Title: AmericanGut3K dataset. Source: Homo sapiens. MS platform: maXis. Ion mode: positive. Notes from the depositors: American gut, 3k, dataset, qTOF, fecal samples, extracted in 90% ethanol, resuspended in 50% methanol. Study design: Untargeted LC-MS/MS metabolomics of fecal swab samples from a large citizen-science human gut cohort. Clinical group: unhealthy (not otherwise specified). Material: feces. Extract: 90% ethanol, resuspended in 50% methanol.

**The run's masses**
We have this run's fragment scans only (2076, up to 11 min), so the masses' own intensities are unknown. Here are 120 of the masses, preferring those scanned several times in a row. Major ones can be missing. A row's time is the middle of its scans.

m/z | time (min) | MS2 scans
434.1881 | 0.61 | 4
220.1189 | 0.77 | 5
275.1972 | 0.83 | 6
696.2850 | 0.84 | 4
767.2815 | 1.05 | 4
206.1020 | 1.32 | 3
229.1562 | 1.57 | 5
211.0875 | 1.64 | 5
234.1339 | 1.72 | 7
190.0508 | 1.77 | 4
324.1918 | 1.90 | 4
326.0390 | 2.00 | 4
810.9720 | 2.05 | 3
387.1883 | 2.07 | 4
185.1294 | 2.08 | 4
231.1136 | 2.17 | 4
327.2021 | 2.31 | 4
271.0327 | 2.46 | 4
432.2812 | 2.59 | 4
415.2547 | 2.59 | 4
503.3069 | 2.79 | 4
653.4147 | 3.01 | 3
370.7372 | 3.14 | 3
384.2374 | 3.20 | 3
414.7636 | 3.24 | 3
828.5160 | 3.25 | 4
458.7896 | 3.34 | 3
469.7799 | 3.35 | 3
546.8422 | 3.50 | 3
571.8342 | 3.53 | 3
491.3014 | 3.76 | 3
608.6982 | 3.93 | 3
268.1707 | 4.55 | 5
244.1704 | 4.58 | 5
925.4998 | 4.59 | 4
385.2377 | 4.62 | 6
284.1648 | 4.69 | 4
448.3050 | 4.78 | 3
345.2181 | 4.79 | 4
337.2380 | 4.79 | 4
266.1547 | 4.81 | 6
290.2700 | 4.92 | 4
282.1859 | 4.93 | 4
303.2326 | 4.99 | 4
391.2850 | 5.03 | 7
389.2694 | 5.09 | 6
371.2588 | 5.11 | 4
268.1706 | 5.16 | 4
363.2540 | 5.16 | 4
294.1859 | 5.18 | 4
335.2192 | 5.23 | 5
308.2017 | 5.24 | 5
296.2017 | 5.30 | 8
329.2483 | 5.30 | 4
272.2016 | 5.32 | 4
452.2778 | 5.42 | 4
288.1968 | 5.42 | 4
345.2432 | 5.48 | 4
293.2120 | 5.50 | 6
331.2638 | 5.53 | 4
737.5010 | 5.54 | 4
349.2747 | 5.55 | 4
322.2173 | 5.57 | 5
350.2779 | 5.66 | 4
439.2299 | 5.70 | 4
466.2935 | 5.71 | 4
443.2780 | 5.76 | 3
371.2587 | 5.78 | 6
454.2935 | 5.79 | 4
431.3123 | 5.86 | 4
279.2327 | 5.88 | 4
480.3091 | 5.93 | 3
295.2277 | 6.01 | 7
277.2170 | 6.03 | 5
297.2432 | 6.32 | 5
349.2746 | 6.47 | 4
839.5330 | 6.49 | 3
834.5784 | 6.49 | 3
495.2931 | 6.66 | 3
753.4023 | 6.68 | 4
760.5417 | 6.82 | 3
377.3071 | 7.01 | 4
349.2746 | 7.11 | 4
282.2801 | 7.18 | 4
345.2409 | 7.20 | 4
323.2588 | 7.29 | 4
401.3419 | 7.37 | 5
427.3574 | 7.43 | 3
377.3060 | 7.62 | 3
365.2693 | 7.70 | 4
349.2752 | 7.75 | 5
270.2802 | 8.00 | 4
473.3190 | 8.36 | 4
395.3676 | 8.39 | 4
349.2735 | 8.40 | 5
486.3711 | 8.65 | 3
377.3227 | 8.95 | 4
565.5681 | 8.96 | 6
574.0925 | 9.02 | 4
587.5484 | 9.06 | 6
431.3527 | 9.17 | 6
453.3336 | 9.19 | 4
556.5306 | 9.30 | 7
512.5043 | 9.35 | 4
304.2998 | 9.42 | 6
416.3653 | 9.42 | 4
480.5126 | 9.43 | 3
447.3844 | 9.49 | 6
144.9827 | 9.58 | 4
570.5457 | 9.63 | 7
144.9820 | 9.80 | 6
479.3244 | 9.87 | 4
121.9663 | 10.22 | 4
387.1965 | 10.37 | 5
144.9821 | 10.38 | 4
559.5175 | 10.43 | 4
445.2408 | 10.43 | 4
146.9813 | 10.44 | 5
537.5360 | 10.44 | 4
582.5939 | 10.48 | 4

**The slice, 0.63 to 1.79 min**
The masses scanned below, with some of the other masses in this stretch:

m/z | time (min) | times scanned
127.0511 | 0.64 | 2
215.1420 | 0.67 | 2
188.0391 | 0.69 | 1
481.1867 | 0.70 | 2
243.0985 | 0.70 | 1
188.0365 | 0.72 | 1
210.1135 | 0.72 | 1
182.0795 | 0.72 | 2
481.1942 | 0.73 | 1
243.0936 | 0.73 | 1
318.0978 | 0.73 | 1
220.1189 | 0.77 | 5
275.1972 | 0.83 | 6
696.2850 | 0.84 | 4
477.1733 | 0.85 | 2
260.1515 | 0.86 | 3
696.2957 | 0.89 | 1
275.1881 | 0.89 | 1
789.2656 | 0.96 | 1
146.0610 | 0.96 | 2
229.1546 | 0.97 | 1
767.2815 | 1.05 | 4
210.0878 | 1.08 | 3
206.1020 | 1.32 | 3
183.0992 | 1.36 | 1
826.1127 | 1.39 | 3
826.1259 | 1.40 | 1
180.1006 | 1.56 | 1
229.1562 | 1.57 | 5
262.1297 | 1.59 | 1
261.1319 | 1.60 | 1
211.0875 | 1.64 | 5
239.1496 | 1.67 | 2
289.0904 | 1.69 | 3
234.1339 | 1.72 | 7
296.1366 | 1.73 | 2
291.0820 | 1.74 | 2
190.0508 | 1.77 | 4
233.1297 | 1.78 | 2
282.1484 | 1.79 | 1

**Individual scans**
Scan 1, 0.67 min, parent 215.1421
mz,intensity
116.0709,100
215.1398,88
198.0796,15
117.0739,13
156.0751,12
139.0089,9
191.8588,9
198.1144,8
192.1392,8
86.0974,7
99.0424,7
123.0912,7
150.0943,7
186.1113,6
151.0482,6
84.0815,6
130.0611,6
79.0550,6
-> Fragments with one fitting formula: 79.0550 C6H7+.

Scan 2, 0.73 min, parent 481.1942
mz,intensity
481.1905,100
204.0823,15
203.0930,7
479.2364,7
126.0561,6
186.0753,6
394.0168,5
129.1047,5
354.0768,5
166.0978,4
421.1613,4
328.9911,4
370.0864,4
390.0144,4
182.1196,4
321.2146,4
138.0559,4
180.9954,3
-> Fragments with one fitting formula: 166.0978 C8H12N3O+, 138.0559 C7H8NO2+, 126.0561 C6H8NO2+.

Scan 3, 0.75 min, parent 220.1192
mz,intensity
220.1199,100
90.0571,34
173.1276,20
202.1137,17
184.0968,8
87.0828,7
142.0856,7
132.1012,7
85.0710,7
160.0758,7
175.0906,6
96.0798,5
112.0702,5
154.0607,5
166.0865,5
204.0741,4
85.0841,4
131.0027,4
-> Ion formula probably C9H18NO5+.

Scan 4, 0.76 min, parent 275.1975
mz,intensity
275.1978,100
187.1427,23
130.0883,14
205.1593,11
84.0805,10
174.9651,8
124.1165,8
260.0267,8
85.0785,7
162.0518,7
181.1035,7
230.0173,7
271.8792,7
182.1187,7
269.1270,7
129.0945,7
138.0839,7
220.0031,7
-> Fragments with one fitting formula: 84.0805 C5H10N+. Commonly read as 84.0805 (lysine or pipecolate immonium), though other structures fit.

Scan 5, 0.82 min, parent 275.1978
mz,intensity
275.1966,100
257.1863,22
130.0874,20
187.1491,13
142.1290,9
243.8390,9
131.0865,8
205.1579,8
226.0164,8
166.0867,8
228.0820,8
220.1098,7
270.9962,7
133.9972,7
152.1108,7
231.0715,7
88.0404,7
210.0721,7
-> Fragments with one fitting formula: 130.0874 C6H12NO2+, 88.0404 C3H6NO2+.

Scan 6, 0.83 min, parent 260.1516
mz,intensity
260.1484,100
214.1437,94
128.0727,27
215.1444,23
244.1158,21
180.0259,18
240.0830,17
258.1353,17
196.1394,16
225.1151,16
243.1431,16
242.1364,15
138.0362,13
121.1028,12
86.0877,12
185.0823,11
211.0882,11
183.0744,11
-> Losses from the precursor: H2O + NH3 to 225.1151.

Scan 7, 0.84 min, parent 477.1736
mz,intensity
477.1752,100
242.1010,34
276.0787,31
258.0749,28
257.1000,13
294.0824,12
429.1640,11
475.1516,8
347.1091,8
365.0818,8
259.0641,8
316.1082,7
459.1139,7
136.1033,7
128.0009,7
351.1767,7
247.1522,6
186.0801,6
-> Ranked ion formulas (unconfirmed): C23H24F3N4O4+ 0.23.

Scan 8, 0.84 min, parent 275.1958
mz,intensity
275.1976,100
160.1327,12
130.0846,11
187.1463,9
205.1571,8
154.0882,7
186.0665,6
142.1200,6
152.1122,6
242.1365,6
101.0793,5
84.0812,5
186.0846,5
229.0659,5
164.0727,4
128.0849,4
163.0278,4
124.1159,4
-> Fragments with one fitting formula: 84.0812 C5H10N+. Commonly read as 84.0812 (lysine or pipecolate immonium), though other structures fit.

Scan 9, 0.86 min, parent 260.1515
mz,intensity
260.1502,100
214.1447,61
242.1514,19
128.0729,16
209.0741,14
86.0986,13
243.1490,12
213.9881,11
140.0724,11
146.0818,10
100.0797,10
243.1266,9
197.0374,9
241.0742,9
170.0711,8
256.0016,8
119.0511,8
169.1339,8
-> Losses from the precursor: NH3 to 243.1266. Fragments with one fitting formula: 146.0818 C6H12NO3+.

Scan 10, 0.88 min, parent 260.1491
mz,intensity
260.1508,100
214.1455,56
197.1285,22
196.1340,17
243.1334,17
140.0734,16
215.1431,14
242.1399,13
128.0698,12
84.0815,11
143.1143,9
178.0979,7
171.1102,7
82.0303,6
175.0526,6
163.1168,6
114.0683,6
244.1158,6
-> Losses from the precursor: H2O to 242.1399, CH2O2 to 214.1455, CH2O2 + H2O to 196.1340. Ion C12H22NO5+, likely [M+H]+ of C12H21NO5; structure open.

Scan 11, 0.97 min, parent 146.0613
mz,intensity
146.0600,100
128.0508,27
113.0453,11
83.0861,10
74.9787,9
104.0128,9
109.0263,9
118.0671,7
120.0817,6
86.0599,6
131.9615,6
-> Losses from the precursor: H2O to 128.0508, CO to 118.0671. Fragments with one fitting formula: 128.0508 C9H6N+, 86.0599 C4H8NO+, 83.0861 C6H11+.

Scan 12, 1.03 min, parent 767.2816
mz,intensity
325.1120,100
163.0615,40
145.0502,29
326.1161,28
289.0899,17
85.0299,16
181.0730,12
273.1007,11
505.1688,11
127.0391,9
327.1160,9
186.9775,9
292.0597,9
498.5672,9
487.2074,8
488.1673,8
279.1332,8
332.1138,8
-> Ion formula probably C29H51O23+. This scan alone may not settle the call.

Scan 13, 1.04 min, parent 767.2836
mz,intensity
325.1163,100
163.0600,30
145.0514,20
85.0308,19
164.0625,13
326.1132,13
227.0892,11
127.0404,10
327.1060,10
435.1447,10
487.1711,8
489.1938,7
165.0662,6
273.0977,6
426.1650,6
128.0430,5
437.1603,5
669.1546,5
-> Ion formula probably C29H51O23+.

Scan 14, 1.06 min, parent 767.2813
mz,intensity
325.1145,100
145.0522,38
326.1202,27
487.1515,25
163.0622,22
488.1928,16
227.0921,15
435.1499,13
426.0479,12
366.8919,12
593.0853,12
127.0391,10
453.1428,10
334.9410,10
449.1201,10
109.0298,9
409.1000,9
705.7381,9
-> Ion formula probably C29H51O23+.

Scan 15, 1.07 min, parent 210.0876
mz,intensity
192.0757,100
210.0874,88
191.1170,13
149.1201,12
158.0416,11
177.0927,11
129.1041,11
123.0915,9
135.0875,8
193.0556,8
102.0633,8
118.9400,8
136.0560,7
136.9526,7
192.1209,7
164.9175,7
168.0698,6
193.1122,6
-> Fragments with one fitting formula: 123.0915 C7H11N2+.

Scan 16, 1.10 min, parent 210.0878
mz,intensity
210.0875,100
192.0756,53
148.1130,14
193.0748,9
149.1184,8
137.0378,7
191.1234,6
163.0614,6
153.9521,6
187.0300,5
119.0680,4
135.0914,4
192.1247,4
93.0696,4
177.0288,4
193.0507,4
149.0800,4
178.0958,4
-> Fragments with one fitting formula: 93.0696 C7H9+.

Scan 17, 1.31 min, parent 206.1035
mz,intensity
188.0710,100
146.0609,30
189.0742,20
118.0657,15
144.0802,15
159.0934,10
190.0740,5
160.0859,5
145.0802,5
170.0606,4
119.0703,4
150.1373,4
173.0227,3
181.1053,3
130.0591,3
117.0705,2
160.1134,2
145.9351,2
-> Unknown.

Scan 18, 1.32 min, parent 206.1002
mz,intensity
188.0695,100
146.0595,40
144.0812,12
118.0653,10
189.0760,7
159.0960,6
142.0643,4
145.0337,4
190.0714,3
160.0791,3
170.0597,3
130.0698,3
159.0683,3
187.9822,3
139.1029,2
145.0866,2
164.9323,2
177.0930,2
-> Fragments with one fitting formula: 144.0812 C10H10N+, 118.0653 C8H8N+.

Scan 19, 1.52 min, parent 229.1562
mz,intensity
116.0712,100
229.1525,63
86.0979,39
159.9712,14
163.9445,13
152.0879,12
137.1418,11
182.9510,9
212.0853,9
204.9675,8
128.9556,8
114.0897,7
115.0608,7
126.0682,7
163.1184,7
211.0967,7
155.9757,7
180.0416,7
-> Fragments with one fitting formula: 116.0712 C5H10NO2+, 86.0979 C5H12N+. Commonly read as 86.0979 (leucine or isoleucine immonium), though other structures fit.

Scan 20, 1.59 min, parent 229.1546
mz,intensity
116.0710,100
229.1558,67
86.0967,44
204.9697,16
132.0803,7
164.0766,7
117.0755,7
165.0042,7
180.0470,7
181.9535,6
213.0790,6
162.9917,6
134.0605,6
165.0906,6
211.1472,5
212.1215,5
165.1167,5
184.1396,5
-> Ion C11H21N2O3+, likely [M+H]+ of C11H20N2O3; structure open. Class: Carboxylic acids and derivatives. This scan alone may not settle the call.
Chance of each structure for C11H20N2O3 [M+H]+:
- H-Ile-Pro-OH, CCC(C)C(N)C(=O)N1CCCC1C(=O)O: 0.09
- Leucylproline, CC(C)CC(N)C(=O)N1CCCC1C(=O)O: 0.07
- something else: 0.84

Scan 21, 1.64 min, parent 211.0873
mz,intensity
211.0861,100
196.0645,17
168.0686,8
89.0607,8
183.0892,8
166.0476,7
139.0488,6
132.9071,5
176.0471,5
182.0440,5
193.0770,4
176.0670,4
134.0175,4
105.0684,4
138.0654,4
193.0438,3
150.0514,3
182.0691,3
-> Losses from the precursor: H2O to 193.0770. Ion C13H11N2O+, likely [M+H]+ of C13H10N2O; structure open.

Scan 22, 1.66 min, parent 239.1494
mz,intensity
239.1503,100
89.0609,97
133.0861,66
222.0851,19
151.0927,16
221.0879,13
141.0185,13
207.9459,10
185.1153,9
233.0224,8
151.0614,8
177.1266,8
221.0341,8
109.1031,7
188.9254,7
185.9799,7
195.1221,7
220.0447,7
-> Tentatively pentaethylene glycol, OCCOCCOCCOCCOCCO (C10H22O6, [M+H]+).
Chance of each structure for C10H22O6 [M+H]+:
- pentaethylene glycol, OCCOCCOCCOCCOCCO: 0.52
- something else: 0.48

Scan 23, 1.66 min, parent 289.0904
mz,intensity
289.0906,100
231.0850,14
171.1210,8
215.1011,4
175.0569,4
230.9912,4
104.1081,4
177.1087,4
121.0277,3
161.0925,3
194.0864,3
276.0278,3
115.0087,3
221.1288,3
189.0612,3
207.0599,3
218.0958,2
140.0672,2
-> Ion formula probably C10H18NaO8+. This ion alone may not settle the call.

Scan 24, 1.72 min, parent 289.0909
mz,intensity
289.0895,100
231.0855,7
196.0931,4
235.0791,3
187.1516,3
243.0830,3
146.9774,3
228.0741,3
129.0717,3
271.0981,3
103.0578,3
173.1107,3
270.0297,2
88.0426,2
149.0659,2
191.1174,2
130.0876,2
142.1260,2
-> Fragments with one fitting formula: 130.0876 C6H12NO2+.

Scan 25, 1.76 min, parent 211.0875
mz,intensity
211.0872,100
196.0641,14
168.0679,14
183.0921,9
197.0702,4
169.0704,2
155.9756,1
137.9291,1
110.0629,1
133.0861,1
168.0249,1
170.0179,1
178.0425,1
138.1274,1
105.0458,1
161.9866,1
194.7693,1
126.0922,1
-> Ion C13H11N2O+, likely [M+H]+ of C13H10N2O; structure open. This scan alone may not settle the call.
Chance of each structure:
- Pyocyanin, C[n+]1c2ccccc2nc2c([O-])cccc21 as [M+H]+: 0.20
- C[n+]1c2ccccc2nc2cc(O)ccc21 as [M]+: 0.04
- something else: 0.76

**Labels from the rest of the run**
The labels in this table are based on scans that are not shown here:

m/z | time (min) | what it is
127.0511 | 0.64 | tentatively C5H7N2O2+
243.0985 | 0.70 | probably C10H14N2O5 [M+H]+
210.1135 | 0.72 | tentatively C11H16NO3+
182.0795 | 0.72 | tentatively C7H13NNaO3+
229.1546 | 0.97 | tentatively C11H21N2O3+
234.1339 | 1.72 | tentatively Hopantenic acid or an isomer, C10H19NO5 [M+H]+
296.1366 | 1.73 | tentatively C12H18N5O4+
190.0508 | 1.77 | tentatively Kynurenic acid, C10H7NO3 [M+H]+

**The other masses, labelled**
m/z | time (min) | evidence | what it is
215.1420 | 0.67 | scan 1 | not assigned
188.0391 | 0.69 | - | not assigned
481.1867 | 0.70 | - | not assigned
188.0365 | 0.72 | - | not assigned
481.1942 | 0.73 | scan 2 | not assigned
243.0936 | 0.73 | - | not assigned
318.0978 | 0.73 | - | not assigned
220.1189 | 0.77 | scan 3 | tentatively C9H18NO5+
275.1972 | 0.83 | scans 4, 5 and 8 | not assigned
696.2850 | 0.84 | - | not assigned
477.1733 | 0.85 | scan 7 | not assigned
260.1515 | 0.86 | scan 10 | probably C12H21NO5 [M+H]+
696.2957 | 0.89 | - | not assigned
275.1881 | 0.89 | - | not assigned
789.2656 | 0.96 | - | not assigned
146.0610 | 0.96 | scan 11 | not assigned
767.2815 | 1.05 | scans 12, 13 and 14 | tentatively C29H51O23+
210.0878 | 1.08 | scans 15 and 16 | not assigned
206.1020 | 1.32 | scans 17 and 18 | not assigned
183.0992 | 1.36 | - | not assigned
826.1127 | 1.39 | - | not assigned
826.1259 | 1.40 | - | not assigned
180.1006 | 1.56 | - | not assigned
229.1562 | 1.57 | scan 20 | probably C11H20N2O3 [M+H]+
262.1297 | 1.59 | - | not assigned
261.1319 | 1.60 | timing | probably [M+Na]+ of the molecule that gives 239.1496 (tentatively pentaethylene glycol), usually a lab contaminant
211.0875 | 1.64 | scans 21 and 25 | probably C13H10N2O [M+H]+
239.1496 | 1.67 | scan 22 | tentatively pentaethylene glycol, C10H22O6 [M+H]+, usually a lab contaminant
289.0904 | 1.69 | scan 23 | tentatively C10H18NaO8+
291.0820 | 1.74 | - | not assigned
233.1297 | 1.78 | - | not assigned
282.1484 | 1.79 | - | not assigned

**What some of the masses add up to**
- At 1.67 min, 2 masses probably come from one molecule, tentatively pentaethylene glycol (C10H22O6), usually a lab contaminant: 239.1496 [M+H]+ and 261.1319 [M+Na]+.